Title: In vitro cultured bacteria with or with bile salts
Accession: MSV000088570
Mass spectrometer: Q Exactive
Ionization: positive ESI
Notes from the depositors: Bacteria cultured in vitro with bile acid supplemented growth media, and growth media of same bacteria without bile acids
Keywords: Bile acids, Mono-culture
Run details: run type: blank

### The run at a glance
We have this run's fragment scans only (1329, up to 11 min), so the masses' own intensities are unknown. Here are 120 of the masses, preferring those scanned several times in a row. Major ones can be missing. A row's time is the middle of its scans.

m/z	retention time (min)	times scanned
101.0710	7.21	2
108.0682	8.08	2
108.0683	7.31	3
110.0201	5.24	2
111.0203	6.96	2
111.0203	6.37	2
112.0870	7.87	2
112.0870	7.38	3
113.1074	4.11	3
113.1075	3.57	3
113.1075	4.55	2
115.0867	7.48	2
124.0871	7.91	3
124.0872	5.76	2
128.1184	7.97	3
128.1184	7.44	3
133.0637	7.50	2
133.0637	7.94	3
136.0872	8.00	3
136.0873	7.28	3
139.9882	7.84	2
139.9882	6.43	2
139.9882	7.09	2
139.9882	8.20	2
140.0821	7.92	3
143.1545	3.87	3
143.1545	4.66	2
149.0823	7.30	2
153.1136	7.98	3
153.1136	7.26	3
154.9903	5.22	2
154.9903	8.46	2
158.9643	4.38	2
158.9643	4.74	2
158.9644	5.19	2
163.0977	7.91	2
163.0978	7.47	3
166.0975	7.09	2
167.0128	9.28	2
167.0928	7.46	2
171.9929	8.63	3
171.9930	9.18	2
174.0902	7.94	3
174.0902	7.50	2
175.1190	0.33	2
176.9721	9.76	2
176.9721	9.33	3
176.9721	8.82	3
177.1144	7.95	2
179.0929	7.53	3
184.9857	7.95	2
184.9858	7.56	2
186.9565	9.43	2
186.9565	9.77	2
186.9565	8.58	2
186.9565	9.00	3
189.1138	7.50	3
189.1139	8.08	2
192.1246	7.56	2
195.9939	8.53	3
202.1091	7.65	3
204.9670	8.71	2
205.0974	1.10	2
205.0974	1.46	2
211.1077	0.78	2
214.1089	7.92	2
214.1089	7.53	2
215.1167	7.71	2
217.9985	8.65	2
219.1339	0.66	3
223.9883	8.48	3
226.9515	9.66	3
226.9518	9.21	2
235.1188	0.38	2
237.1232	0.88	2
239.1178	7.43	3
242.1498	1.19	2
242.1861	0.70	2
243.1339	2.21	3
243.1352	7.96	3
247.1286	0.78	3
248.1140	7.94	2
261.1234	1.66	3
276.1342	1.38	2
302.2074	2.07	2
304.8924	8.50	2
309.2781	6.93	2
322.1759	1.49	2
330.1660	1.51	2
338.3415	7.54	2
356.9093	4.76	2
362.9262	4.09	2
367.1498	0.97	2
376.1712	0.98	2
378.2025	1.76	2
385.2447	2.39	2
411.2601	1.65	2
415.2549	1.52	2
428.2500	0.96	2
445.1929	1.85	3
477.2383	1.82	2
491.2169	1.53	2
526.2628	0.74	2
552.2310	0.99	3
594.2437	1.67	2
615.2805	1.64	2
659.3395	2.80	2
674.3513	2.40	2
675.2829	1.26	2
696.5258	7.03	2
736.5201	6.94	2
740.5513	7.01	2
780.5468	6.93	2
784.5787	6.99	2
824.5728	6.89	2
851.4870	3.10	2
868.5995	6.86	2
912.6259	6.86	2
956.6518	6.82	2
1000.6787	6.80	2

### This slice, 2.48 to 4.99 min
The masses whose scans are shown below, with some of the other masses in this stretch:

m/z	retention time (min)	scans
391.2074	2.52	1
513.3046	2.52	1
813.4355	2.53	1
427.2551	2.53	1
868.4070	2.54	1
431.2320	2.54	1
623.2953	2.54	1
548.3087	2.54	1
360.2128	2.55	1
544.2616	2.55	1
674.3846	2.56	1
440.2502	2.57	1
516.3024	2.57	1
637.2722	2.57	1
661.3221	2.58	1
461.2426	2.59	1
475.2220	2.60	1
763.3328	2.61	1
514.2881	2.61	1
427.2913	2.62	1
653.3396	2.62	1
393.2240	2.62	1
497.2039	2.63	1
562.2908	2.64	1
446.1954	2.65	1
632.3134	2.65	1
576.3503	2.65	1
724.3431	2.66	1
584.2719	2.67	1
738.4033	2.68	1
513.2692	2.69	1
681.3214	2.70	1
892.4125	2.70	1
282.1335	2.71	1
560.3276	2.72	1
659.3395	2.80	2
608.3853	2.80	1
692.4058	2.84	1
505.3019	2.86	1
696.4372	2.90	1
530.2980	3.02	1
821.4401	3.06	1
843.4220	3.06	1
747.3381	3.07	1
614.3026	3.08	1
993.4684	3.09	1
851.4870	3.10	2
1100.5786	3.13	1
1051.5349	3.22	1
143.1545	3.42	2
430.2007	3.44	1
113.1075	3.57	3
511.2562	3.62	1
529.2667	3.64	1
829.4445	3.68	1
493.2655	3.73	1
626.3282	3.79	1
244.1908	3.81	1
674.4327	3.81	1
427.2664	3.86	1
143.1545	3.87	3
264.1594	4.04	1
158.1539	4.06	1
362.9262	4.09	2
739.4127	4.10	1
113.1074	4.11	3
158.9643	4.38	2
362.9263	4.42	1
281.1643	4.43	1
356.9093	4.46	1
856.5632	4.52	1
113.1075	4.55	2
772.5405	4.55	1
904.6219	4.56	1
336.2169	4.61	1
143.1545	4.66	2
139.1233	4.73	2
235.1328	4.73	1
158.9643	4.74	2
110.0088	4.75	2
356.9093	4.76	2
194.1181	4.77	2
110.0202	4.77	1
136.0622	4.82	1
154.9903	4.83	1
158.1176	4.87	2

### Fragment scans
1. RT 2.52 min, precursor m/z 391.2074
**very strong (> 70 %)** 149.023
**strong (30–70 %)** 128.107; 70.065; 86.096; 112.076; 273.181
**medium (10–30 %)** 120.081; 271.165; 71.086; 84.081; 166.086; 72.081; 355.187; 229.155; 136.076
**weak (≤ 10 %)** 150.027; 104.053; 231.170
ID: C17H31N2O8+; most likely C17H30N2O8 as [M+H]+. No structure assigned. Likely class: Carboxylic acids and derivatives.
Annotated peaks:
70.065 C4H8N+
71.086 C5H11+
72.081 C4H10N+
84.081 C5H10N+
86.096 C5H12N+
112.076 C6H10NO+
120.081 C8H10N+
128.107 C7H14NO+
136.076 C8H10NO+
149.023 C8H5O3+
166.086 C9H12NO2+
229.155 C11H21N2O3+
231.170 C11H23N2O3+
271.165 C13H23N2O4+
273.181 C13H25N2O4+
355.187 C17H27N2O6+ loss of 2 H2O

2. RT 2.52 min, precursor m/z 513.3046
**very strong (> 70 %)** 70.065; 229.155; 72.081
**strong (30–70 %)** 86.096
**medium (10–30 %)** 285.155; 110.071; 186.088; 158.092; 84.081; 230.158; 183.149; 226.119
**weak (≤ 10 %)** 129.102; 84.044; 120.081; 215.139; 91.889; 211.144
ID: Fragments with one fitting formula: 158.092 C6H12N3O2+, 129.102 C6H13N2O+, 120.081 C8H10N+, 110.071 C5H8N3+, 86.096 C5H12N+, 84.081 C5H10N+, 84.044 C4H6NO+, 72.081 C4H10N+, 70.065 C4H8N+. Often a marker: 110.071 (histidine immonium), 86.096 (leucine or isoleucine immonium), 70.065 (proline immonium); isomers are possible.

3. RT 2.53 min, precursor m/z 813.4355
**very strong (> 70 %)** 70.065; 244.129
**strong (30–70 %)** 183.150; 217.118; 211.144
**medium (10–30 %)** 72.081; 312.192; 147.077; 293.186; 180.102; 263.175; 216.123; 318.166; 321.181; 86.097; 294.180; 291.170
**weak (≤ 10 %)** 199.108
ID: C36H61N8O13+; most likely C36H60N8O13 as [M+H]+. No structure assigned.
Annotated peaks:
70.065 C4H8N+
72.081 C4H10N+
86.097 C5H12N+
147.077 C5H11N2O3+
180.102 C10H14NO2+
183.150 C10H19N2O+
199.108 C9H15N2O3+
211.144 C11H19N2O2+
216.123 C10H18NO4+
217.118 C9H17N2O4+
244.129 C10H18N3O4+
263.175 C15H23N2O2+
291.170 C16H23N2O3+
293.186 C16H25N2O3+
294.180 C13H22N6O2+•
312.192 C15H26N3O4+
318.166 C13H24N3O6+
321.181 C17H25N2O4+

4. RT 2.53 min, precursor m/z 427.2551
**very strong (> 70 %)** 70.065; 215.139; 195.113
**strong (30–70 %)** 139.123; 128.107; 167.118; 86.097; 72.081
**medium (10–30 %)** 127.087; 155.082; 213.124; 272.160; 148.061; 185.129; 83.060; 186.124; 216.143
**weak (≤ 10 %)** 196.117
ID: C20H35N4O6+; most likely C20H34N4O6 as [M+H]+. No structure assigned. Likely class: Polypeptides.
Ranked candidates for C20H34N4O6 [M+H]+:
CC(=O)NC(CC(C)C)C(=O)NCC(=O)N1CCCC1C(=O)NC(C(=O)O)C(C)C (in silico) (0.12)
something else (0.88)
Annotated peaks:
70.065 C4H8N+
72.081 C4H10N+
83.060 C4H7N2+
86.097 C5H12N+
127.087 C6H11N2O+
128.107 C7H14NO+
139.123 C8H15N2+
148.061 C5H10NO4+
155.082 C7H11N2O2+
167.118 C9H15N2O+
185.129 C9H17N2O2+
186.124 C8H16N3O2+
195.113 C10H15N2O2+
213.124 C10H17N2O3+
215.139 C10H19N2O3+
272.160 C12H22N3O4+

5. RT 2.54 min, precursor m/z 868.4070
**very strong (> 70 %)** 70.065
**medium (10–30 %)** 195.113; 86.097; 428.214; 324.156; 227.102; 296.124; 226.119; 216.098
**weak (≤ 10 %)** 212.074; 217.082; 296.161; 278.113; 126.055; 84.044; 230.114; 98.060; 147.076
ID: C37H58N9O15+; most likely C37H57N9O15 as [M+H]+. No structure assigned. A better scan would help confirm this.
Annotated peaks:
70.065 C4H8N+
84.044 C4H6NO+
86.097 C5H12N+
98.060 C5H8NO+
126.055 C6H8NO2+
147.076 C5H11N2O3+
195.113 C10H15N2O2+
216.098 C8H14N3O4+
217.082 C8H13N2O5+
226.119 C10H16N3O3+
227.102 C10H15N2O4+
230.114 C9H16N3O4+
278.113 C13H16N3O4+
296.124 C13H18N3O5+
296.161 C14H22N3O4+
324.156 C15H22N3O5+

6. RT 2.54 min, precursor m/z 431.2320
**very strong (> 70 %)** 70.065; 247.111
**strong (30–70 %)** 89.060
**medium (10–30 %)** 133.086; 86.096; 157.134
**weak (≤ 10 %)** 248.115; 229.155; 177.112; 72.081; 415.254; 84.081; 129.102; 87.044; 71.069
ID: [M+H]+ of C19H34N4O5S; a weak lead is CSCCC(NC(=O)C1CCCN1C(=O)C(CC(C)C)NC(=O)C(C)N)C(=O)O or something close to it. Likely class: Polypeptides.
Ranked candidates for C19H34N4O5S [M+H]+:
CSCCC(NC(=O)C1CCCN1C(=O)C(CC(C)C)NC(=O)C(C)N)C(=O)O (0.14)
CCC(C)C(NC(=O)C(C)N)C(=O)N1CCCC1C(=O)NC(CCSC)C(=O)O (0.12)
something else (0.74)
Annotated peaks:
70.065 C4H8N+
72.081 C4H10N+
84.081 C5H10N+
86.096 C5H12N+
157.134 C8H17N2O+
229.155 C11H21N2O3+
247.111 C10H19N2O3S+

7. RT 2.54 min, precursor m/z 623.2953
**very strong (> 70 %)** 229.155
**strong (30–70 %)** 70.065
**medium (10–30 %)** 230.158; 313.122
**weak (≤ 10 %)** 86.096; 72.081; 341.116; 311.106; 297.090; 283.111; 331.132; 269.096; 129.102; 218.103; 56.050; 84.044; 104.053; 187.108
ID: C26H47N4O11S+; most likely C26H46N4O11S as [M+H]+. No structure assigned. Likely class: Carboxylic acids and derivatives.
Annotated peaks:
56.050 C3H6N+
70.065 C4H8N+
72.081 C4H10N+
84.044 C4H6NO+
86.096 C5H12N+
104.053 C4H10NS+
129.102 C6H13N2O+
187.108 C8H15N2O3+
218.103 C9H16NO5+
229.155 C11H21N2O3+

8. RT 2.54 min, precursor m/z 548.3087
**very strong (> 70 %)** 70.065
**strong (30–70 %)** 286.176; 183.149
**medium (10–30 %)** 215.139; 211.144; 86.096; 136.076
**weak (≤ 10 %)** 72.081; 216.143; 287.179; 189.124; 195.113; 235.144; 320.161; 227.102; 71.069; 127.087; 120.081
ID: Fragments with one fitting formula: 136.076 C8H10NO+, 86.096 C5H12N+, 72.081 C4H10N+, 70.065 C4H8N+. Often a marker: 70.065 (proline immonium); isomers are possible.

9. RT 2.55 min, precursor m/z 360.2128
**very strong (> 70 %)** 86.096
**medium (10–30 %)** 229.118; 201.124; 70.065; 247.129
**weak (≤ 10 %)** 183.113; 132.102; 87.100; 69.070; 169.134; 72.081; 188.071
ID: C16H30N3O6+; most likely C16H29N3O6 as [M+H]+. No structure assigned.
Ranked candidates for C16H29N3O6 [M+H]+:
Ile-Asp-Ile, CCC(C)C(N)C(=O)NC(CC(=O)O)C(=O)NC(C(=O)O)C(C)CC (0.13)
Leu-Asp-Ile, CCC(C)C(NC(=O)C(CC(=O)O)NC(=O)C(N)CC(C)C)C(=O)O (0.08)
Ile-Asp-Leu, CCC(C)C(N)C(=O)NC(CC(=O)O)C(=O)NC(CC(C)C)C(=O)O (0.06)
Leu-Asp-Leu, CC(C)CC(N)C(=O)NC(CC(=O)O)C(=O)NC(CC(C)C)C(=O)O (0.06)
something else (0.67)
Annotated peaks:
70.065 C4H8N+
86.096 C5H12N+
132.102 C6H14NO2+
183.113 C9H15N2O2+
201.124 C9H17N2O3+
229.118 C10H17N2O4+
247.129 C10H19N2O5+

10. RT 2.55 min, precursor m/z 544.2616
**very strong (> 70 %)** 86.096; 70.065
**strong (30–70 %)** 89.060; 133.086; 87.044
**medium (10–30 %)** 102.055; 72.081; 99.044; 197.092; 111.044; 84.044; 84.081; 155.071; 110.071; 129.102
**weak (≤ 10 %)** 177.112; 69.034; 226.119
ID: Tentative composition C23H38N5O10+.
Annotated peaks:
69.034 C4H5O+
70.065 C4H8N+
72.081 C4H10N+
84.044 C4H6NO+
84.081 C5H10N+
86.096 C5H12N+
87.044 C4H7O2+
89.060 C4H9O2+
99.044 C5H7O2+
102.055 C4H8NO2+
110.071 C5H8N3+
111.044 C6H7O2+
129.102 C6H13N2O+
133.086 C6H13O3+
155.071 C8H11O3+
177.112 C8H17O4+
197.092 C9H13N2O3+
226.119 C10H16N3O3+

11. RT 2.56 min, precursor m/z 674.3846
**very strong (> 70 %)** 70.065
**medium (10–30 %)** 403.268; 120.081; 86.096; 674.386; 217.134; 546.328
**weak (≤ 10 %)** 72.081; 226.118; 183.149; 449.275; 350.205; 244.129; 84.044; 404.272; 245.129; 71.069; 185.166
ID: C31H53N7NaO8+; most likely C31H53N7O8 as [M+Na]+. No structure assigned. A better scan would help confirm this.
Annotated peaks:
70.065 C4H8N+
72.081 C4H10N+
84.044 C4H6NO+
86.096 C5H12N+
120.081 C8H10N+
183.149 C10H19N2O+
217.134 C13H17N2O+
226.118 C10H16N3O3+
244.129 C10H18N3O4+
245.129 C14H17N2O2+
350.205 C16H29N3NaO4+
674.386 C31H53N7NaO8+ precursor

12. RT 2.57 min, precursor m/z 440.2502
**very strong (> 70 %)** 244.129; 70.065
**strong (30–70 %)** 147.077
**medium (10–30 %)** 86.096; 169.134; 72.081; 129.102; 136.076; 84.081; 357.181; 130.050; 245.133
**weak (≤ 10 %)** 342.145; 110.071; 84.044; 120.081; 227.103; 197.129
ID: C20H34N5O6+; most likely C20H33N5O6 as [M+H]+. No structure assigned. Likely class: Polypeptides.
Ranked candidates for C20H33N5O6 [M+H]+:
CC(C)C(NC(=O)C1CCCN1)C(=O)N1CCCC1C(=O)NC(CCC(N)=O)C(=O)O (in silico) (0.16)
CC(C)C(N)C(=O)N1CCCC1C(=O)N1CCCC1C(=O)NC(CCC(N)=O)C(=O)O (in silico) (0.03)
something else (0.81)
Annotated peaks:
70.065 C4H8N+
72.081 C4H10N+
84.044 C4H6NO+
84.081 C5H10N+
86.096 C5H12N+
110.071 C5H8N3+
120.081 C8H10N+
129.102 C6H13N2O+
130.050 C5H8NO3+
136.076 C8H10NO+
147.077 C5H11N2O3+
169.134 C9H17N2O+
197.129 C10H17N2O2+
227.103 C10H15N2O4+
244.129 C10H18N3O4+

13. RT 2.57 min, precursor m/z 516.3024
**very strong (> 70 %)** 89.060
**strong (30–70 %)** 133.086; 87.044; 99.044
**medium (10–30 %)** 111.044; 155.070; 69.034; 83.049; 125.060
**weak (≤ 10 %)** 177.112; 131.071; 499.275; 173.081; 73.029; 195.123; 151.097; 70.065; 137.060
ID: Tentative composition C22H46NO12+.
Ranked candidates for C22H42O12 [M+NH4]+:
OCCOCCOCCOCCOC1COC2C(OCCOCCOCCOCCO)COC12 (0.28)
O=C(CCCCC(=O)OCCOCCOCCOCCO)OCCOCCOCCOCCO (0.06)
OCCOCCOCCOCCOCCOC1COC2C(OCCOCCOCCO)COC12 (in silico) (0.03)
something else (0.63)
Annotated peaks:
69.034 C4H5O+
73.029 C3H5O2+
83.049 C5H7O+
87.044 C4H7O2+
89.060 C4H9O2+
99.044 C5H7O2+
111.044 C6H7O2+
125.060 C7H9O2+
131.071 C6H11O3+
133.086 C6H13O3+
137.060 C8H9O2+
151.097 C6H15O4+
155.070 C8H11O3+
173.081 C8H13O4+
177.112 C8H17O4+
195.123 C8H19O5+
499.275 C22H43O12+ loss of NH3

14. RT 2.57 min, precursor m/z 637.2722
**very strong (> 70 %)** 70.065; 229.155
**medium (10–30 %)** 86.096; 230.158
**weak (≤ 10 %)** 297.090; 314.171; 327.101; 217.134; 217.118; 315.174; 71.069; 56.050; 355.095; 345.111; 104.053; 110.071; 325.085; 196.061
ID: Tentative composition C26H45N4O12S+. Likely class: Carboxylic acids and derivatives.
Annotated peaks:
56.050 C3H6N+
70.065 C4H8N+
86.096 C5H12N+
104.053 C4H10NS+
110.071 C5H8N3+
196.061 C9H10NO4+
217.118 C9H17N2O4+
217.134 C13H17N2O+
229.155 C11H21N2O3+
314.171 C14H24N3O5+

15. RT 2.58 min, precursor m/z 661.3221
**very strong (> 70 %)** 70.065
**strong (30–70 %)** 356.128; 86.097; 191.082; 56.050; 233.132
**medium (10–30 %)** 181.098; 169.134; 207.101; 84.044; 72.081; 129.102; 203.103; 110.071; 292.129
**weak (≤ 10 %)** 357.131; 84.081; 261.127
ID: Fragments with one fitting formula: 169.134 C9H17N2O+, 129.102 C6H13N2O+, 110.071 C5H8N3+, 86.097 C5H12N+, 84.081 C5H10N+, 84.044 C4H6NO+, 72.081 C4H10N+, 70.065 C4H8N+, 56.050 C3H6N+. Often a marker: 86.097 (leucine or isoleucine immonium), 84.044 (glutamate or glutamine fragment), 70.065 (proline immonium); isomers are possible.

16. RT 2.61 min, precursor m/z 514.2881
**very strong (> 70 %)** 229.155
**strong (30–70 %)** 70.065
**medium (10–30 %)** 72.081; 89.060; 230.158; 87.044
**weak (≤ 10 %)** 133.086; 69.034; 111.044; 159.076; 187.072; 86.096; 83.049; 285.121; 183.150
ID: C23H40N5O8+; most likely C23H39N5O8 as [M+H]+. No structure assigned. A better scan would help confirm this.
Annotated peaks:
69.034 C4H5O+
70.065 C4H8N+
72.081 C4H10N+
83.049 C5H7O+
86.096 C5H12N+
87.044 C4H7O2+
89.060 C4H9O2+
111.044 C6H7O2+
133.086 C6H13O3+
159.076 C6H11N2O3+
187.072 C7H11N2O4+
229.155 C11H21N2O3+

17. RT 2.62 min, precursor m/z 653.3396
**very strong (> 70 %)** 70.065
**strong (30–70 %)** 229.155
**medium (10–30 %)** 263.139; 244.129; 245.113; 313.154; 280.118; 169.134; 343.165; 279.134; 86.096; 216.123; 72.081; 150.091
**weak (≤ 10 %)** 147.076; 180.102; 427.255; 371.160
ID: Tentative composition C31H49N4O11+.
Ranked candidates for C31H48N4O11 [M+H]+:
CC(C)CC(NC(=O)C1CCCN1C(=O)C(NC(=O)C(Cc1ccc(O)cc1)NCC(=O)C(O)C(O)C(O)CO)C(C)C)C(=O)O (in silico) (0.06)
CCC(C)C(NC(=O)C1CCCN1C(=O)C(NC(=O)C(Cc1ccc(O)cc1)NCC(=O)C(O)C(O)C(O)CO)C(C)C)C(=O)O (in silico) (0.06)
something else (0.88)
Annotated peaks:
70.065 C4H8N+
72.081 C4H10N+
86.096 C5H12N+
147.076 C5H11N2O3+
150.091 C9H12NO+
169.134 C9H17N2O+
180.102 C10H14NO2+
216.123 C10H18NO4+
229.155 C11H21N2O3+
244.129 C10H18N3O4+
245.113 C10H17N2O5+
263.139 C14H19N2O3+
279.134 C14H19N2O4+
280.118 C14H18NO5+
313.154 C18H21N2O3+
343.165 C19H23N2O4+
371.160 C20H23N2O5+

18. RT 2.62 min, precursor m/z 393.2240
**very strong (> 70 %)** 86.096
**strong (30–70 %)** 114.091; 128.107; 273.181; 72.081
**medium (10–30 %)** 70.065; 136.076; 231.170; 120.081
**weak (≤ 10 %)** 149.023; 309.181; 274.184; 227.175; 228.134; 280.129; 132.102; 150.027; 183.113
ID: C17H33N2O8+; most likely C17H32N2O8 as [M+H]+. No structure assigned. Likely class: Carboxylic acids and derivatives.
Annotated peaks:
70.065 C4H8N+
72.081 C4H10N+
86.096 C5H12N+
114.091 C6H12NO+
120.081 C8H10N+
128.107 C7H14NO+
132.102 C6H14NO2+
136.076 C8H10NO+
149.023 C8H5O3+
183.113 C9H15N2O2+
227.175 C12H23N2O2+
231.170 C11H23N2O3+
273.181 C13H25N2O4+
309.181 C16H25N2O4+

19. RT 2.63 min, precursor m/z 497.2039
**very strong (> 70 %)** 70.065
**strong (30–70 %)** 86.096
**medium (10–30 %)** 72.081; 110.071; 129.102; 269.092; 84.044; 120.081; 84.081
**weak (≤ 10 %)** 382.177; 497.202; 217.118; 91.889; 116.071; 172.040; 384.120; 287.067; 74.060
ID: C20H34N4NaO7S+; most likely C20H34N4O7S as [M+Na]+. No structure assigned.
Annotated peaks:
70.065 C4H8N+
72.081 C4H10N+
74.060 C3H8NO+
84.044 C4H6NO+
84.081 C5H10N+
86.096 C5H12N+
110.071 C5H8N3+
116.071 C5H10NO2+
120.081 C8H10N+
129.102 C6H13N2O+
217.118 C9H17N2O4+
382.177 C16H29N3NaO4S+
384.120 C14H23N3NaO6S+
497.202 C20H34N4NaO7S+ precursor

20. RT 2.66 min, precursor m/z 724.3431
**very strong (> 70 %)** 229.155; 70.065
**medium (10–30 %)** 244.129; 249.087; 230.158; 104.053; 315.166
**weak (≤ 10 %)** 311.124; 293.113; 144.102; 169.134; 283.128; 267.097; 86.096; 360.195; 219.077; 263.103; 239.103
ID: Fragments with one fitting formula: 169.134 C9H17N2O+, 144.102 C7H14NO2+, 86.096 C5H12N+, 70.065 C4H8N+. Often a marker: 70.065 (proline immonium); isomers are possible.

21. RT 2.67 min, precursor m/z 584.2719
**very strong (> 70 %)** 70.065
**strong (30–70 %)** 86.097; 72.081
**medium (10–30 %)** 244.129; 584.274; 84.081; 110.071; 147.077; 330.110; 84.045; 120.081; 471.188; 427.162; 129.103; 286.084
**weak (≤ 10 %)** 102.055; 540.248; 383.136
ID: C24H43N5NaO8S+; most likely C24H43N5O8S as [M+Na]+. No structure assigned. This ion alone may not settle the call.
Annotated peaks:
70.065 C4H8N+
72.081 C4H10N+
84.045 C4H6NO+
84.081 C5H10N+
86.097 C5H12N+
102.055 C4H8NO2+
110.071 C5H8N3+
120.081 C8H10N+
129.103 C6H13N2O+
147.077 C5H11N2O3+
244.129 C10H18N3O4+
330.110 C11H21N3NaO5S+
383.136 C14H24N4NaO5S+
427.162 C16H28N4NaO6S+
471.188 C18H32N4NaO7S+
584.274 C24H43N5NaO8S+ precursor

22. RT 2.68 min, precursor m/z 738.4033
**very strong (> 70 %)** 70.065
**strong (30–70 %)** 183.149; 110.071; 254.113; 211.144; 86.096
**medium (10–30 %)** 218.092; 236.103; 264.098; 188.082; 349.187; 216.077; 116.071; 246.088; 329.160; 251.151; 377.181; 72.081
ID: C34H56N7O11+; most likely C34H55N7O11 as [M+H]+. No structure assigned. A better scan would help confirm this.
Annotated peaks:
70.065 C4H8N+
72.081 C4H10N+
86.096 C5H12N+
110.071 C5H8N3+
116.071 C5H10NO2+
183.149 C10H19N2O+
188.082 C10H10N3O+
211.144 C11H19N2O2+
216.077 C11H10N3O2+
218.092 C11H12N3O2+
236.103 C11H14N3O3+
246.088 C12H12N3O3+
251.151 C12H19N4O2+
254.113 C11H16N3O4+
264.098 C12H14N3O4+
349.187 C17H25N4O4+

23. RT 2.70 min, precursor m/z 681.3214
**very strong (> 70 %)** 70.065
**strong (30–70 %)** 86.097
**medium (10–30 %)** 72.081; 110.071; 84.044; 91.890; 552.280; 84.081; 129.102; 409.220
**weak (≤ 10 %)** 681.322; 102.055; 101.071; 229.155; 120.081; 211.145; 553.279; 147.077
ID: [M+Na]+ of C32H46N6O9; a weak lead is CC(NC(=O)C(N)C(C)C)C(=O)N1CCCC1C(=O)NC(Cc1ccccc1)C(=O)N1CCCC1C(=O)NC(CCC(=O)O)C(=O)O or something close to it. Likely class: Carboxylic acids and derivatives. This ion alone may not settle the call.
Annotated peaks:
70.065 C4H8N+
72.081 C4H10N+
84.044 C4H6NO+
84.081 C5H10N+
86.097 C5H12N+
101.071 C4H9N2O+
102.055 C4H8NO2+
110.071 C5H8N3+
120.081 C8H10N+
129.102 C6H13N2O+
147.077 C5H11N2O3+
211.145 C11H19N2O2+
229.155 C11H21N2O3+
552.280 C27H39N5NaO6+
681.322 C32H46N6NaO9+ precursor

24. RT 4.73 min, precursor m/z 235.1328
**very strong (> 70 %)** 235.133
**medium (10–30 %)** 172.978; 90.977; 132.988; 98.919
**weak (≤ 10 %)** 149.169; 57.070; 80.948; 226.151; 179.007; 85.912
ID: Composition C14H19O3+; not identified further. A better scan would help confirm this.

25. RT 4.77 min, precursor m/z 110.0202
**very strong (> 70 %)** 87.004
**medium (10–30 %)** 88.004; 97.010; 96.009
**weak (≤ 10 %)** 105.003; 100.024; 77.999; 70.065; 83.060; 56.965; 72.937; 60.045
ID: Likely inorganic or metal-containing ion.

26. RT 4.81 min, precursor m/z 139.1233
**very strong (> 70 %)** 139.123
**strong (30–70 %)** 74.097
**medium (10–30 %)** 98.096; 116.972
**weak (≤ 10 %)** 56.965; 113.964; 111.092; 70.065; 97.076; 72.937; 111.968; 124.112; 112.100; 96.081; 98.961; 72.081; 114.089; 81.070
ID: Tentative composition C8H15N2+. A better scan would help confirm this.
Annotated peaks:
70.065 C4H8N+ loss of C4H7N
72.081 C4H10N+ loss of C4H5N
74.097 C4H12N+ loss of C4H3N
81.070 C6H9+ loss of C2H6N2
96.081 C6H10N+ loss of C2H5N
97.076 C5H9N2+ loss of C3H6
98.096 C6H12N+ loss of C2H3N
111.092 C6H11N2+ loss of C2H4
139.123 C8H15N2+ precursor

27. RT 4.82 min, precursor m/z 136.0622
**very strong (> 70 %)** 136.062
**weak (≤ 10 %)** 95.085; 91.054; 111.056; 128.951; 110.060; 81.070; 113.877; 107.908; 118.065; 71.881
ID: Tentative composition C5H6N5+. A better scan would help confirm this.

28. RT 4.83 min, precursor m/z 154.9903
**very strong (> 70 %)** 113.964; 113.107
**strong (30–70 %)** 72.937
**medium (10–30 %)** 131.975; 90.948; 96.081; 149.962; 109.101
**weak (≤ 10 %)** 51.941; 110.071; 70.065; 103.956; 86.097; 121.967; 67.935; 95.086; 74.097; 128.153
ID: Likely inorganic or metal-containing ion.

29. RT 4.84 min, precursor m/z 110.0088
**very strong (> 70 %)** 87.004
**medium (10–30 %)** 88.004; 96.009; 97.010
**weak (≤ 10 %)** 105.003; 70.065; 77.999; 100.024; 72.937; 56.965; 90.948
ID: Likely magnesium adduct ion: MgC3H4NO2+.

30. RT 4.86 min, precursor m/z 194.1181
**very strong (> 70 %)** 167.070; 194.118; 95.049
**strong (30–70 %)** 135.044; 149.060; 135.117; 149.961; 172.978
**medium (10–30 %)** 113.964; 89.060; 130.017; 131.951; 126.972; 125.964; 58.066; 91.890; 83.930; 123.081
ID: Tentative composition C11H16NO2+.

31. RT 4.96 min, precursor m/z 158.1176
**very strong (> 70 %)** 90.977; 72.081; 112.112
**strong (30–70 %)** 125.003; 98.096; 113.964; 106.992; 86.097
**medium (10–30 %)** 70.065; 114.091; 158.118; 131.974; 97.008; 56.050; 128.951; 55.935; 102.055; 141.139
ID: C8H16NO2+; most likely C8H15NO2 as [M+H]+. No structure assigned.
Annotated peaks:
56.050 C3H6N+
70.065 C4H8N+ loss of C4H8O2
72.081 C4H10N+ loss of C4H6O2
86.097 C5H12N+ loss of C3H4O2
98.096 C6H12N+ loss of C2H4O2
102.055 C4H8NO2+ loss of C4H8
112.112 C7H14N+ loss of CH2O2
114.091 C6H12NO+ loss of C2H4O
158.118 C8H16NO2+ precursor

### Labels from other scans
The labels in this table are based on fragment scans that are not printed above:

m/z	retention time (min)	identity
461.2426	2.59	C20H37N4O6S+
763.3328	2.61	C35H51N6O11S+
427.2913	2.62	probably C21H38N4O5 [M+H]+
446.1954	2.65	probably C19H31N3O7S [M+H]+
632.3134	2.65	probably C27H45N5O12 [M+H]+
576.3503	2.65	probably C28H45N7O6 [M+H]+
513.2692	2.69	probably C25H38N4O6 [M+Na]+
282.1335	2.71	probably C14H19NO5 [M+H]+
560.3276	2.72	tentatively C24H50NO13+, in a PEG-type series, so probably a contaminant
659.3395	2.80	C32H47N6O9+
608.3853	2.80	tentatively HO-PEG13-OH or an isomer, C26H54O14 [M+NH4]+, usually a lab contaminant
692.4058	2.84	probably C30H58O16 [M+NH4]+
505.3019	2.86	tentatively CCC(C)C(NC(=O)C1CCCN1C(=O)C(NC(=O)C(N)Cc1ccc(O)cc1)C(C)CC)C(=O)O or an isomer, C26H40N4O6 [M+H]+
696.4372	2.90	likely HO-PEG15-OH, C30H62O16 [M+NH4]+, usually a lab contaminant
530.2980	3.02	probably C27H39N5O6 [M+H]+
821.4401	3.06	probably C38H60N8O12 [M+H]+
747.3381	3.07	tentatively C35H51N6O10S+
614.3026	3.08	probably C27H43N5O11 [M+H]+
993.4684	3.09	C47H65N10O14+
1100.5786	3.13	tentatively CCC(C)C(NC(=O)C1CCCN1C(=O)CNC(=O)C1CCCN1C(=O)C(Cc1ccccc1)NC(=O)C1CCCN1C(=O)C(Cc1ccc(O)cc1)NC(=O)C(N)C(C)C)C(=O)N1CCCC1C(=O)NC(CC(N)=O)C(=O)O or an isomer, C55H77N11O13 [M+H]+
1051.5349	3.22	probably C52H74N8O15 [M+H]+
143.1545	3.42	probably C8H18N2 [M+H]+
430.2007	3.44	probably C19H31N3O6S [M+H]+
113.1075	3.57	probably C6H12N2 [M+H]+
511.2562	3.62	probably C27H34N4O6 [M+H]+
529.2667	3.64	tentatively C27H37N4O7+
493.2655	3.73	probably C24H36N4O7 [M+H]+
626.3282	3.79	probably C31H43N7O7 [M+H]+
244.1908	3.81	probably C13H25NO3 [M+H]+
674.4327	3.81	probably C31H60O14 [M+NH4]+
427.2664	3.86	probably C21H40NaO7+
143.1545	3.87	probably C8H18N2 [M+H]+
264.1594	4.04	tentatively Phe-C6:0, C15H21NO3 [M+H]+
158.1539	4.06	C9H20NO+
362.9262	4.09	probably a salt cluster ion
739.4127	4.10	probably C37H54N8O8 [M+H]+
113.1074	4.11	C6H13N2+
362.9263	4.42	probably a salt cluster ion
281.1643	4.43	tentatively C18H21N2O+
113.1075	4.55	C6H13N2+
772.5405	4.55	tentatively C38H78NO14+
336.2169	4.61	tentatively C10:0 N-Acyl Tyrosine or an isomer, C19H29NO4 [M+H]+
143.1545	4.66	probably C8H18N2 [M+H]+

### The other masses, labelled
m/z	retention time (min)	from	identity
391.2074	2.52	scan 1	probably C17H30N2O8 [M+H]+
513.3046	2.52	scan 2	no label
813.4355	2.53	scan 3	probably C36H60N8O13 [M+H]+
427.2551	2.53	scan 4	probably C20H34N4O6 [M+H]+
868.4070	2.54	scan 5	probably C37H57N9O15 [M+H]+
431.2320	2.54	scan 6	tentatively CSCCC(NC(=O)C1CCCN1C(=O)C(CC(C)C)NC(=O)C(C)N)C(=O)O or an isomer, C19H34N4O5S [M+H]+
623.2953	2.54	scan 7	probably C26H46N4O11S [M+H]+
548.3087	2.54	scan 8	no label
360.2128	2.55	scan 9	probably C16H29N3O6 [M+H]+
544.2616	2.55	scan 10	tentatively C23H38N5O10+
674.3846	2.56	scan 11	probably C31H53N7O8 [M+Na]+
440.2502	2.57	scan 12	probably C20H33N5O6 [M+H]+
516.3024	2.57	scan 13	tentatively C22H46NO12+, in a PEG-type series, so probably a contaminant
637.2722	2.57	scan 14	tentatively C26H45N4O12S+
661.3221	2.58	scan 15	no label
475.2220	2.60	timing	probably [M+H]+ of the molecule that gives 497.2039 (C20H34N4O7S)
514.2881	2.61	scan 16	probably C23H39N5O8 [M+H]+
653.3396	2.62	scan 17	tentatively C31H49N4O11+
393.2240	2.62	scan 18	probably C17H32N2O8 [M+H]+
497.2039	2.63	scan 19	probably C20H34N4O7S [M+Na]+
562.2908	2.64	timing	probably [M+H]+ of the molecule that gives 584.2719 (C24H43N5O8S)
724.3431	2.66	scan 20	no label
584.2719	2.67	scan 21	probably C24H43N5O8S [M+Na]+
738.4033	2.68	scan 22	probably C34H55N7O11 [M+H]+
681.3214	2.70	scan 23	tentatively CC(NC(=O)C(N)C(C)C)C(=O)N1CCCC1C(=O)NC(Cc1ccccc1)C(=O)N1CCCC1C(=O)NC(CCC(=O)O)C(=O)O or an isomer, C32H46N6O9 [M+Na]+
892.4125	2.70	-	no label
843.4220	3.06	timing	probably [M+Na]+ of the molecule that gives 821.4401 (C38H60N8O12)
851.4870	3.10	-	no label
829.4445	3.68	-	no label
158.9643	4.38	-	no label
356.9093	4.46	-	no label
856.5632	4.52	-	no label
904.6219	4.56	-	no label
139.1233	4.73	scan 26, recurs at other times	tentatively C8H15N2+ (perhaps background, or a peak's tail)
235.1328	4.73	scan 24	probably C14H19O3+
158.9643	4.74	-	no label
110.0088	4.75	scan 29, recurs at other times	probably a magnesium adduct ion (perhaps background, or a peak's tail)
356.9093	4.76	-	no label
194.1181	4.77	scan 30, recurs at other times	tentatively C11H16NO2+ (perhaps background, or a peak's tail)
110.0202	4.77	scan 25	probably an inorganic or metal-containing ion
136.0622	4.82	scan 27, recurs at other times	tentatively C5H6N5+ (perhaps background, or a peak's tail)
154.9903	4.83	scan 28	probably an inorganic or metal-containing ion
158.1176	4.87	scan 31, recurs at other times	probably C8H15NO2 [M+H]+ (perhaps background, or a peak's tail)

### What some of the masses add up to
- At 2.63 min, 2 masses probably come from one molecule, C20H34N4O7S: 497.2039 [M+Na]+ and 475.2220 [M+H]+.
- At 2.67 min, 2 masses probably come from one molecule, C24H43N5O8S: 584.2719 [M+Na]+ and 562.2908 [M+H]+.
- At 3.06 min, 2 masses probably come from one molecule, C38H60N8O12: 821.4401 [M+H]+ and 843.4220 [M+Na]+.